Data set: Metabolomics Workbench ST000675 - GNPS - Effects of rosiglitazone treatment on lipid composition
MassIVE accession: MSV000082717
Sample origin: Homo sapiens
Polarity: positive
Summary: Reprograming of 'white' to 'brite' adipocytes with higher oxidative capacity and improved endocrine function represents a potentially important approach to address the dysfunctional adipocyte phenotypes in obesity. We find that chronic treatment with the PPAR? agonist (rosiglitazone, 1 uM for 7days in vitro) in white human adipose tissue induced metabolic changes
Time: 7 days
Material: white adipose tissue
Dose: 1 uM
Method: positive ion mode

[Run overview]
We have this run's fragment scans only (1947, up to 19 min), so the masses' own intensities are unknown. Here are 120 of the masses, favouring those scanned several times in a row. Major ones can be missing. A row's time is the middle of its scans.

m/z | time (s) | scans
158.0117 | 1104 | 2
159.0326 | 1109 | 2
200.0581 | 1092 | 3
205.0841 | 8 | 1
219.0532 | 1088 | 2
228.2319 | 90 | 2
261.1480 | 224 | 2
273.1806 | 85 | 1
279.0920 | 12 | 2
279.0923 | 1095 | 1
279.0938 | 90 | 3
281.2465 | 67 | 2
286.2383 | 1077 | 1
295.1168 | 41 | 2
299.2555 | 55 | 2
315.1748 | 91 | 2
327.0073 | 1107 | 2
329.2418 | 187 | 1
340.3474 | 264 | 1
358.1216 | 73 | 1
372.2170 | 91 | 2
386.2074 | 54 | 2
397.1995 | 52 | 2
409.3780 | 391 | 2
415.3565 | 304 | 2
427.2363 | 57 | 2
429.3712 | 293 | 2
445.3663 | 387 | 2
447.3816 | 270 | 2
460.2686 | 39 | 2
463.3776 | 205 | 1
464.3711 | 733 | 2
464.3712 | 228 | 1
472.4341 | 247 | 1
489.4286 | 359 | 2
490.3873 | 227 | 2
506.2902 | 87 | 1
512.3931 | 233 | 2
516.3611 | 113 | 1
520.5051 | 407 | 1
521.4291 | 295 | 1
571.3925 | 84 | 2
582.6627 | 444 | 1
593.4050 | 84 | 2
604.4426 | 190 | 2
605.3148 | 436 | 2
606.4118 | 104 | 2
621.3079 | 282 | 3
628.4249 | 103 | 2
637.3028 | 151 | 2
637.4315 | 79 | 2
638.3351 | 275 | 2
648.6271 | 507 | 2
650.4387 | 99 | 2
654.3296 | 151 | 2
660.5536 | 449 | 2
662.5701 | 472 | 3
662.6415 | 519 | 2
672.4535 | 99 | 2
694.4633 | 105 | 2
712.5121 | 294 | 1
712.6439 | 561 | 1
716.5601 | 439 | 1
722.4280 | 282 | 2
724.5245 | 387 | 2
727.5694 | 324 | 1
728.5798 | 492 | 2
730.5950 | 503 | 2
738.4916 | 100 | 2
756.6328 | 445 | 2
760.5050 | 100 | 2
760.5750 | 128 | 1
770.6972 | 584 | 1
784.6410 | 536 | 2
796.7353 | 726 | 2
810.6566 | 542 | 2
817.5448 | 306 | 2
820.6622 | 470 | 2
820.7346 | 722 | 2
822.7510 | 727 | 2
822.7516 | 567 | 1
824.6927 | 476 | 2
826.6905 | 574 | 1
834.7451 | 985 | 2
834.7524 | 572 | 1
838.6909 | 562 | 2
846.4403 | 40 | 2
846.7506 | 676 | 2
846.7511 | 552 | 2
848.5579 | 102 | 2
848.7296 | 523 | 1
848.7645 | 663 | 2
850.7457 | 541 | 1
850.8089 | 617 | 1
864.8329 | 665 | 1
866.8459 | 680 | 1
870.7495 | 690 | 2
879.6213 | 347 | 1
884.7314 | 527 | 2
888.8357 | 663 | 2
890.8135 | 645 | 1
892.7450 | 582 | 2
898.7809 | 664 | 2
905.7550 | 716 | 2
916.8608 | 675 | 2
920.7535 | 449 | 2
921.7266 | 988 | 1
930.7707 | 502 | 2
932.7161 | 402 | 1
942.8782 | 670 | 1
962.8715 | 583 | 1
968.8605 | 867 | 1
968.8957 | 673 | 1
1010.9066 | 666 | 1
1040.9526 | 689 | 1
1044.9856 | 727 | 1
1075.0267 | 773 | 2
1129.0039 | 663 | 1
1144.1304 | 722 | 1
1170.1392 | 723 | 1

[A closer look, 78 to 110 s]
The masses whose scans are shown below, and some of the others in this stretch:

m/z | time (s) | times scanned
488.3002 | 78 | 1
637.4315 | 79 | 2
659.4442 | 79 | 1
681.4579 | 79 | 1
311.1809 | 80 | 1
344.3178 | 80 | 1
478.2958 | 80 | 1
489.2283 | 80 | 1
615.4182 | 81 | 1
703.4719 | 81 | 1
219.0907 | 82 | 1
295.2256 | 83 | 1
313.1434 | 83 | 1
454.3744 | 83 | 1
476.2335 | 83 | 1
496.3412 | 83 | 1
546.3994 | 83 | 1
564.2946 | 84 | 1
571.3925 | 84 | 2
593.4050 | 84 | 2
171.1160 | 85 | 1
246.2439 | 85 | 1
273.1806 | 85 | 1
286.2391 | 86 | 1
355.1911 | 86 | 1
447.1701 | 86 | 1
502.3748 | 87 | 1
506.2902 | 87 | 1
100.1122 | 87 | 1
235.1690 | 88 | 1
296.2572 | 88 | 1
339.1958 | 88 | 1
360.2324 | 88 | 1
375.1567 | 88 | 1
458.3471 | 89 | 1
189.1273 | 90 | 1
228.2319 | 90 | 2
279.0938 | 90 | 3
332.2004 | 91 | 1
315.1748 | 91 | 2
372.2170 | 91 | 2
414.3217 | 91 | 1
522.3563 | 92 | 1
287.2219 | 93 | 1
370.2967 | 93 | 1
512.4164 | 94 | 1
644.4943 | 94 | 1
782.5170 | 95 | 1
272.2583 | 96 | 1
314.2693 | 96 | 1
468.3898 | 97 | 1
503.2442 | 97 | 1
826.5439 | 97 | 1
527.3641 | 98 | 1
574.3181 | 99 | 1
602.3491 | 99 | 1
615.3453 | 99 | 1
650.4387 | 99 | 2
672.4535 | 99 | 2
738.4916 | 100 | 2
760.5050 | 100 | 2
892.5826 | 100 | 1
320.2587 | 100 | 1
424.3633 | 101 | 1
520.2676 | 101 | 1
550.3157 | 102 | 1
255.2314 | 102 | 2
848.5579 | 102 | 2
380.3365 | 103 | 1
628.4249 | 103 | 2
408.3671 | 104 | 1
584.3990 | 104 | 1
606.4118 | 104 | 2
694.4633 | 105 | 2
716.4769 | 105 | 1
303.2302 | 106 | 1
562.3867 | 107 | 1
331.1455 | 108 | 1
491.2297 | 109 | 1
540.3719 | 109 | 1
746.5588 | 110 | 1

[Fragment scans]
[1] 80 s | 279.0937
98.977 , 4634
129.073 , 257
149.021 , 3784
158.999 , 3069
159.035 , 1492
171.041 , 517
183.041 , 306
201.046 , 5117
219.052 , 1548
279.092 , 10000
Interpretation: Triphenylphosphine oxide, O=P(c1ccccc1)(c1ccccc1)c1ccccc1 or a close isomer (C18H15OP, [M+H]+).

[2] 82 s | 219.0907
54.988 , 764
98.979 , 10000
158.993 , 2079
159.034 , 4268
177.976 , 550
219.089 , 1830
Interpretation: Reads as metal adduct ion. Estimated probability 0.71.

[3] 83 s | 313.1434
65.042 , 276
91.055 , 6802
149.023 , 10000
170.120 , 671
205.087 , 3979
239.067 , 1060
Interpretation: Likely Benzyl butyl phthalate, CCCCOC(=O)c1ccccc1C(=O)OCc1ccccc1 or a close isomer (C19H20O4, [M+H]+). Estimated probability 0.81. Class: Benzene and substituted derivatives.
Assigned peaks:
91.055 C7H7+
149.023 C8H5O3+
205.087 C12H13O3+
Structure candidates for C19H20O4 [M+H]+, most likely first:
Benzyl butyl phthalate, CCCCOC(=O)c1ccccc1C(=O)OCc1ccccc1 0.45
none of these 0.55

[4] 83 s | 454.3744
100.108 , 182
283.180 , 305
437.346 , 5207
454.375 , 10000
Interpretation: Likely formula C23H48O7 ([M+NH4]+, ion C23H52NO7+). A better scan would help confirm this. Estimated probability 0.88.
Assigned peaks:
437.346 C23H49O7+
454.375 C23H52NO7+ (precursor)
Structure candidates for C23H48O7 [M+NH4]+, most likely first:
CCCCCCCCCCCOCCOCCOCCOCCOCCOCCO 0.32
CCCCCCCCCC(C)OCCOCCOCCOCCOCCOCCO (in silico) 0.03
none of these 0.65

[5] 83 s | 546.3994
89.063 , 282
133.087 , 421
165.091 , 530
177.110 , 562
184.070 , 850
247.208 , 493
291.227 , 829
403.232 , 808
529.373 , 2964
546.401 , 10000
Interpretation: Likely formula C29H52O8 ([M+NH4]+, ion C29H56NO8+). A better scan would help confirm this. Estimated probability 0.88.
Assigned peaks:
165.091 C10H13O2+
247.208 C17H27O+
403.232 C20H35O8+
529.373 C29H53O8+
546.401 C29H56NO8+ (precursor)
Structure candidates for C29H52O8 [M+NH4]+, most likely first:
CCCCCCCCCc1ccc(OCCOCCOCCOCCOCCOCCOCCO)cc1 0.39
CCCCCCC(C)(C)c1ccc(OCCOCCOCCOCCOCCOCCOCCO)cc1 0.08
CCCCCCCCCc1ccccc1OCCOCCOCCOCCOCCOCCOCCO 0.07
none of these 0.46

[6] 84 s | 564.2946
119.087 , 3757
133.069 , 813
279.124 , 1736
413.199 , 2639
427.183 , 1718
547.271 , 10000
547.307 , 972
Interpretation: Best ion formula, uncertain: C33H42NO7+. Estimated probability 0.57.
Assigned peaks:
279.124 C15H19O5+
547.271 C33H39O7+

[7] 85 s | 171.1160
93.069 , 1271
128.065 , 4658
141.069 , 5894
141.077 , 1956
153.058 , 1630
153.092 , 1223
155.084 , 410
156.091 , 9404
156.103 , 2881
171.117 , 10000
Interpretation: Ion formula C13H15+; adduct and structure open. A better scan would help confirm this.

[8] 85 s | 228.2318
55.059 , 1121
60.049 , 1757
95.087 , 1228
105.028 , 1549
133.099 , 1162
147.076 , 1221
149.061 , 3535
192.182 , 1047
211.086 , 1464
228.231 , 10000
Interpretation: No formula scored well. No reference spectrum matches.

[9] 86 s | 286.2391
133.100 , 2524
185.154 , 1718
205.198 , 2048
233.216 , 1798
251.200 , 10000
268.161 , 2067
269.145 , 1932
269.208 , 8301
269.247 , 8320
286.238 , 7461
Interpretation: No formula scored well. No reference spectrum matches.

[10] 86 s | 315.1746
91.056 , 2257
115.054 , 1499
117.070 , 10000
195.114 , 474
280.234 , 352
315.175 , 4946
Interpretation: Best ion formula, uncertain: C23H23O+. Estimated probability 0.78.
Assigned peaks:
115.054 C9H7+
117.070 C9H9+
315.175 C23H23O+ (precursor)

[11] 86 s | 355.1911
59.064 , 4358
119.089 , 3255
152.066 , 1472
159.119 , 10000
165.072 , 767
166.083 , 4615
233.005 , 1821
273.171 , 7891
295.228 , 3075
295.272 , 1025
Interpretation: Best ion formula, uncertain: C22H27O4+. Another ion of the same compound would help confirm this.

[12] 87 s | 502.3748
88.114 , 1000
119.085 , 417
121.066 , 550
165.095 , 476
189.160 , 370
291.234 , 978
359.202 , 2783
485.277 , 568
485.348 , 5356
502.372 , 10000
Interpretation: Likely formula C27H48O7 ([M+NH4]+, ion C27H52NO7+). A better scan would help confirm this. Estimated probability 0.85.
Assigned peaks:
119.085 C9H11+
121.066 C8H9O+
485.348 C27H49O7+
502.372 C27H52NO7+ (precursor)
Structure candidates for C27H48O7 [M+NH4]+, most likely first:
CCCCCCCCCc1ccc(OCCOCCOCCOCCOCCOCCO)cc1 0.08
CCCCCCC(C)(C)c1ccc(OCCOCCOCCOCCOCCOCCO)cc1 0.07
none of these 0.85

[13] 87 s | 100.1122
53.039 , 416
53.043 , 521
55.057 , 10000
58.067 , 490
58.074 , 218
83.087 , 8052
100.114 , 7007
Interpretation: Ion formula C6H14N+; adduct and structure open.

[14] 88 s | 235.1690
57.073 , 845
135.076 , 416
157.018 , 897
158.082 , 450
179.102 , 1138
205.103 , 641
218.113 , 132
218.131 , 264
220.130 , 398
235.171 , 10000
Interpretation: Ion formula C15H23O2+; adduct and structure open. A better scan would help confirm this.

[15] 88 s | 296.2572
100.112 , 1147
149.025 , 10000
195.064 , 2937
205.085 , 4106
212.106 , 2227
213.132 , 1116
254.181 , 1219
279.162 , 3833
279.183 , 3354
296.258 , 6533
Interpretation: Best ion formula, uncertain: C18H34NO2+.

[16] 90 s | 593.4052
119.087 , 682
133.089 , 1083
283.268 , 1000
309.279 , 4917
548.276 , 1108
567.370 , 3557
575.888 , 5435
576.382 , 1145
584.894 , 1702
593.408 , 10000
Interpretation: Mass differences fit NH3 to 576.382. By mass alone: 119.087 C9H11+. No formula scored well. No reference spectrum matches.

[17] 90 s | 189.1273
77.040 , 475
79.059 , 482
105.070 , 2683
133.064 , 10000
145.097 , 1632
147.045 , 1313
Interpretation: By mass alone: 105.070 C8H9+. No formula scored well. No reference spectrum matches.

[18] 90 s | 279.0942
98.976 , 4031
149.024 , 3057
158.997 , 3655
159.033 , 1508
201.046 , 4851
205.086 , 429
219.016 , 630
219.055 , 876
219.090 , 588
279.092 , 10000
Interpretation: Triphenylphosphine oxide, O=P(c1ccccc1)(c1ccccc1)c1ccccc1 or a close isomer (C18H15OP, [M+H]+).

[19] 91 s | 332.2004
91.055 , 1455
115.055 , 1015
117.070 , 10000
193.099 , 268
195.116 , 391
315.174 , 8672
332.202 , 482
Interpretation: Best ion formula, uncertain: C23H26NO+. Estimated probability 0.88.
Assigned peaks:
91.055 C7H7+
115.055 C9H7+
117.070 C9H9+
315.174 C23H23O+
332.202 C23H26NO+ (precursor)

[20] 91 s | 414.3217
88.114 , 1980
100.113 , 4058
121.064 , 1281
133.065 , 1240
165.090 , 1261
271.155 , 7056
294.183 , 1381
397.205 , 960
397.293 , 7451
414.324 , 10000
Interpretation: Ion formula C23H44NO5+; adduct and structure open. A better scan would help confirm this. Estimated probability 0.93.
Assigned peaks:
121.064 C8H9O+
133.065 C9H9O+
165.090 C10H13O2+
271.155 C14H23O5+
397.293 C23H41O5+
414.324 C23H44NO5+ (precursor)

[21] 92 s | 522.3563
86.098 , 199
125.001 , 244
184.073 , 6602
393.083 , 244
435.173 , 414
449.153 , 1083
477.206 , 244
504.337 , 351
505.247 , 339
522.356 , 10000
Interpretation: Ion formula C26H53NO7P+; adduct and structure open. A better scan would help confirm this. Estimated probability 0.97.
Assigned peaks:
184.073 C5H15NO4P+
522.356 C26H53NO7P+ (precursor)

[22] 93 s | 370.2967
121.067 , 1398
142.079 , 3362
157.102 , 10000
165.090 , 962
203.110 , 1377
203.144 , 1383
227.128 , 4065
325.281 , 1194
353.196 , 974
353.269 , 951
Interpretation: Best ion formula, uncertain: C21H40NO4+. Estimated probability 0.59.
Assigned peaks:
157.102 C12H13+
165.090 C10H13O2+
203.144 C14H19O+
227.128 C12H19O4+
353.269 C21H37O4+
Structure candidates for C21H36O4 [M+NH4]+, most likely first:
2-[2-[2-(4-nonylphenoxy)ethoxy]ethoxy]ethanol, CCCCCCCCCc1ccc(OCCOCCOCCO)cc1 0.21
CCCCCCC(C)(C)c1ccc(OCCOCCOCCO)cc1 0.04
none of these 0.75

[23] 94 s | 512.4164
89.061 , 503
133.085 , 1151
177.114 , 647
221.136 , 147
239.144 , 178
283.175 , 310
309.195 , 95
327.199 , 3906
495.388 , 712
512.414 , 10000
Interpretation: Likely formula C26H54O8 ([M+NH4]+, ion C26H58NO8+). Estimated probability 0.97.
Assigned peaks:
89.061 C4H9O2+
133.085 C6H13O3+
283.175 C12H27O7+
327.199 C14H31O8+
495.388 C26H55O8+
512.414 C26H58NO8+ (precursor)
Structure candidates for C26H54O8 [M+NH4]+, most likely first:
Dodecylheptaglycol, CCCCCCCCCCCCOCCOCCOCCOCCOCCOCCOCCO 0.18
CCCCCCCCCCC(C)OCCOCCOCCOCCOCCOCCOCCO (in silico) 0.07
CCCCCCCC(CCCC)OCCOCCOCCOCCOCCOCCOCCO 0.06
none of these 0.69

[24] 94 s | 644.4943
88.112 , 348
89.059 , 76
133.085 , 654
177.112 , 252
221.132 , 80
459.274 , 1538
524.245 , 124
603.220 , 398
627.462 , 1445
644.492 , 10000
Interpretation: Best ion formula, uncertain: C32H70NO11+. A better scan would help confirm this.

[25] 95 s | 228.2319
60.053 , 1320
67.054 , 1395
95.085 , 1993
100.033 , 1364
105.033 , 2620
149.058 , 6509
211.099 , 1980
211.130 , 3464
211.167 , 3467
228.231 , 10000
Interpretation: Best ion formula, uncertain: C14H30NO+. This spectrum alone may not be enough to confirm it.

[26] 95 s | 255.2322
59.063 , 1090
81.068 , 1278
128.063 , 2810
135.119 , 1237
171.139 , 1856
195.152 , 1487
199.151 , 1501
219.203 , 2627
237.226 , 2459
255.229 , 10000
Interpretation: No formula scored well. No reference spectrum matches.

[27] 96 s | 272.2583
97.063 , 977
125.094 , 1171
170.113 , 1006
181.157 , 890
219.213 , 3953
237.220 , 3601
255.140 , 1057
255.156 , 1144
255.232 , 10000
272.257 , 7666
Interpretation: Ion formula C16H34NO2+; adduct and structure open. A better scan would help confirm this.

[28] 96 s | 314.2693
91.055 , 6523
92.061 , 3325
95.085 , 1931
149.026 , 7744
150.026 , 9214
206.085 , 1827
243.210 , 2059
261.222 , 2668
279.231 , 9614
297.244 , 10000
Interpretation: Likely formula C18H32O3 ([M+NH4]+, ion C18H36NO3+). Estimated probability 0.93.
Assigned peaks:
91.055 C7H7+
95.085 C7H11+
243.210 C18H27+
261.222 C18H29O+
279.231 C18H31O2+
297.244 C18H33O3+

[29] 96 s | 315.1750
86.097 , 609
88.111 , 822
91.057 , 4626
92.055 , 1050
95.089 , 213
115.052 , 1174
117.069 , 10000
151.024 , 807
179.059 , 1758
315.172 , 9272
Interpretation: By mass alone: 88.111 C5H14N+, 86.097 C5H12N+. No formula scored well. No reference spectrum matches.

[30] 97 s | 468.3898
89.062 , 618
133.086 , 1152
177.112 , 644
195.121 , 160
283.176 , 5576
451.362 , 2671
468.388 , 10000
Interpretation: Likely formula C24H50O7 ([M+NH4]+, ion C24H54NO7+). Estimated probability 0.98. Class: Organooxygen compounds.
Assigned peaks:
283.176 C12H27O7+
451.362 C24H51O7+
468.388 C24H54NO7+ (precursor)
Structure candidates for C24H50O7 [M+NH4]+, most likely first:
Hexaethylene glycol monododecyl ether, CCCCCCCCCCCCOCCOCCOCCOCCOCCOCCO 0.45
CCCCCCCCCCC(C)OCCOCCOCCOCCOCCOCCO (in silico) 0.04
CCCCCCCC(CCCC)OCCOCCOCCOCCOCCOCCO 0.03
none of these 0.48

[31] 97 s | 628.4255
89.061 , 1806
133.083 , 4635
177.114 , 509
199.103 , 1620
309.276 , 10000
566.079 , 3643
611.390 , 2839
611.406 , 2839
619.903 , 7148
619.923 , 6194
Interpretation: Mass differences fit NH3 to 611.406. By mass alone: 89.061 C4H9O2+. No formula scored well. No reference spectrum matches.

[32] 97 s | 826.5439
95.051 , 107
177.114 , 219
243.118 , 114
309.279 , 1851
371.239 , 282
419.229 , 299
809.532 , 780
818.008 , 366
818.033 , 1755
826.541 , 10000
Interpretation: By mass alone: 95.051 C6H7O+. No formula scored well. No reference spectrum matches.

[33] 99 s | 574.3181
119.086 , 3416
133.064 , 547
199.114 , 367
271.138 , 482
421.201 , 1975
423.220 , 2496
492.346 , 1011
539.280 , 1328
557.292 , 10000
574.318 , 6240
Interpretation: By mass alone: 119.086 C9H11+. No formula scored well. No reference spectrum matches.

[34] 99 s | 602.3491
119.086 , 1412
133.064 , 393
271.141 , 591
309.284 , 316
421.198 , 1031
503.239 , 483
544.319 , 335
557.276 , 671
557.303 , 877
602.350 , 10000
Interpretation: By mass alone: 119.086 C9H11+. No formula scored well. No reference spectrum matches.

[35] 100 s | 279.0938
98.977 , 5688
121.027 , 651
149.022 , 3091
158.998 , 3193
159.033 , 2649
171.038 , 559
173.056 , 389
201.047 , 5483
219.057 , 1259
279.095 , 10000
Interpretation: Ion formula C18H16OP+; adduct and structure open. Some main peaks are unassigned, so the spectrum may be mixed.

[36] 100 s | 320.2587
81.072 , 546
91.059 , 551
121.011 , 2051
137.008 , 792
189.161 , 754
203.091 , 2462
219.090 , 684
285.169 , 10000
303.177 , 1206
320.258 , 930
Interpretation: Best ion formula, uncertain: C20H34NO2+. Some main peaks are unassigned, so the spectrum may be mixed.

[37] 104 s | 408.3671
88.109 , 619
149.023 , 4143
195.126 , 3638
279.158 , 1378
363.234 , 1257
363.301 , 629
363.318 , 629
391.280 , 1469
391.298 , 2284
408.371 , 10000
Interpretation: Best ion formula, uncertain: C22H50NO5+. This spectrum alone may not be enough to confirm it.

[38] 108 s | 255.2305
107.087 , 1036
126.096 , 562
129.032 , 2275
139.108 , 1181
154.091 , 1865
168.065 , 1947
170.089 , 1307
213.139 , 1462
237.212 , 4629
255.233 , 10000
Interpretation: Best ion formula, uncertain: C16H31O2+.

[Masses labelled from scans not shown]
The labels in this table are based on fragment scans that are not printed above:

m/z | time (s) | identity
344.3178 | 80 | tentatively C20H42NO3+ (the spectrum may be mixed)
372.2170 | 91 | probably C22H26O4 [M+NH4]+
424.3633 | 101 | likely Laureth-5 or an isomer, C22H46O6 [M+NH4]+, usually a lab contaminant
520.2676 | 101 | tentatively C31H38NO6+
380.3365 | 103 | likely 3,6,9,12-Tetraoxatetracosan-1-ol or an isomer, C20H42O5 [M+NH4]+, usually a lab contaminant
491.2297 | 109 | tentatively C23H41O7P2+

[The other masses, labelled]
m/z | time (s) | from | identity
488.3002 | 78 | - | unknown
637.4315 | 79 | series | likely a PEG-type polymer or detergent, one of a series 44.026 Da apart in neutral mass
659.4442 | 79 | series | likely a PEG-type polymer or detergent, one of a series 44.026 Da apart in neutral mass
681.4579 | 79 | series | likely a PEG-type polymer or detergent, one of a series 44.026 Da apart in neutral mass
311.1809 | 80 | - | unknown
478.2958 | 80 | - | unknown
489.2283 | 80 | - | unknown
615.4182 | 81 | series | likely a PEG-type polymer or detergent, one of a series 44.026 Da apart in neutral mass
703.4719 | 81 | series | likely a PEG-type polymer or detergent, one of a series 44.026 Da apart in neutral mass
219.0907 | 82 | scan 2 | probably a metal adduct ion
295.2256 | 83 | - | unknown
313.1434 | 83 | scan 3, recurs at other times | likely Benzyl butyl phthalate or an isomer, C19H20O4 [M+H]+, usually a lab contaminant (perhaps background, or a peak's tail)
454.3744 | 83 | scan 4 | probably C23H48O7 [M+NH4]+
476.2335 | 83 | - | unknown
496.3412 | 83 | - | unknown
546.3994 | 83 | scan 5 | probably C29H52O8 [M+NH4]+
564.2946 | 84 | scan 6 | tentatively C33H42NO7+
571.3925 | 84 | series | likely a PEG-type polymer or detergent, one of a series 44.026 Da apart in neutral mass
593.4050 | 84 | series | likely a PEG-type polymer or detergent, one of a series 44.026 Da apart in neutral mass
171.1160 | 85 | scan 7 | probably C13H15+
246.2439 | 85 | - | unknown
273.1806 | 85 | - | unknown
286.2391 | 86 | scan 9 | unknown
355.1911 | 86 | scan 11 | tentatively C22H27O4+
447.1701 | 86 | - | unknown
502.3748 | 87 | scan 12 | probably C27H48O7 [M+NH4]+
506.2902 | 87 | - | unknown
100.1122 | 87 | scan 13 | probably C6H14N+
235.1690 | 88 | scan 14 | probably C15H23O2+
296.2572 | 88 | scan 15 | tentatively C18H34NO2+
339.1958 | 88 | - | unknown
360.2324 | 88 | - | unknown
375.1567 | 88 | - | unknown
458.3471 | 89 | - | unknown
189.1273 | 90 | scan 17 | unknown
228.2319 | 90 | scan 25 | tentatively C14H30NO+
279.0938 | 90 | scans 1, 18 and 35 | likely Triphenylphosphine oxide or an isomer, C18H15OP [M+H]+, usually a lab contaminant
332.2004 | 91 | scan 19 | tentatively C23H26NO+
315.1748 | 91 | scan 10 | tentatively C23H23O+
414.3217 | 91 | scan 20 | probably C23H44NO5+
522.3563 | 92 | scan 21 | probably C26H53NO7P+
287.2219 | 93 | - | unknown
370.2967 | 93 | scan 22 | tentatively C21H40NO4+
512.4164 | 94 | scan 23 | probably C26H54O8 [M+NH4]+, in a PEG-type series, so probably a contaminant
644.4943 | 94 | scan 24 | tentatively C32H70NO11+
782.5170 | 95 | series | likely a PEG-type polymer or detergent, one of a series 44.026 Da apart in neutral mass
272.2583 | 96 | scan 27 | probably C16H34NO2+
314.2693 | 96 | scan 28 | probably C18H32O3 [M+NH4]+
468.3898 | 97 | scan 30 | probably C24H50O7 [M+NH4]+, in a PEG-type series, so probably a contaminant
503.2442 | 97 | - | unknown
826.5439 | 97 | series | likely a PEG-type polymer or detergent, one of a series 44.026 Da apart in neutral mass
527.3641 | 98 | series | likely a PEG-type polymer or detergent, one of a series 44.026 Da apart in neutral mass
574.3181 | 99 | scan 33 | unknown
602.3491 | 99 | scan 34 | unknown
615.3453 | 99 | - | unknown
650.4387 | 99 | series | likely a PEG-type polymer or detergent, one of a series 44.026 Da apart in neutral mass
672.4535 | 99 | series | likely a PEG-type polymer or detergent, one of a series 44.026 Da apart in neutral mass
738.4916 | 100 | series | likely a PEG-type polymer or detergent, one of a series 44.026 Da apart in neutral mass
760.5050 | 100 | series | likely a PEG-type polymer or detergent, one of a series 44.026 Da apart in neutral mass
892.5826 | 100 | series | likely a PEG-type polymer or detergent, one of a series 44.026 Da apart in neutral mass
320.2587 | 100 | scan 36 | tentatively C20H34NO2+ (the spectrum may be mixed)
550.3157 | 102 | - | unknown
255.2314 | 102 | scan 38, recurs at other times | tentatively C16H31O2+ (perhaps background, or a peak's tail)
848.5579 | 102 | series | likely a PEG-type polymer or detergent, one of a series 44.026 Da apart in neutral mass
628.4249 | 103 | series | likely a PEG-type polymer or detergent, one of a series 44.026 Da apart in neutral mass
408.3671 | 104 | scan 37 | tentatively C22H50NO5+
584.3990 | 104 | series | likely a PEG-type polymer or detergent, one of a series 44.026 Da apart in neutral mass
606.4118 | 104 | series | likely a PEG-type polymer or detergent, one of a series 44.026 Da apart in neutral mass
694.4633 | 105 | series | likely a PEG-type polymer or detergent, one of a series 44.026 Da apart in neutral mass
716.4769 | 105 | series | likely a PEG-type polymer or detergent, one of a series 44.026 Da apart in neutral mass
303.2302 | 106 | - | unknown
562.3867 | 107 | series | likely a PEG-type polymer or detergent, one of a series 44.026 Da apart in neutral mass
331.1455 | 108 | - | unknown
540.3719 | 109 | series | likely a PEG-type polymer or detergent, one of a series 44.026 Da apart in neutral mass
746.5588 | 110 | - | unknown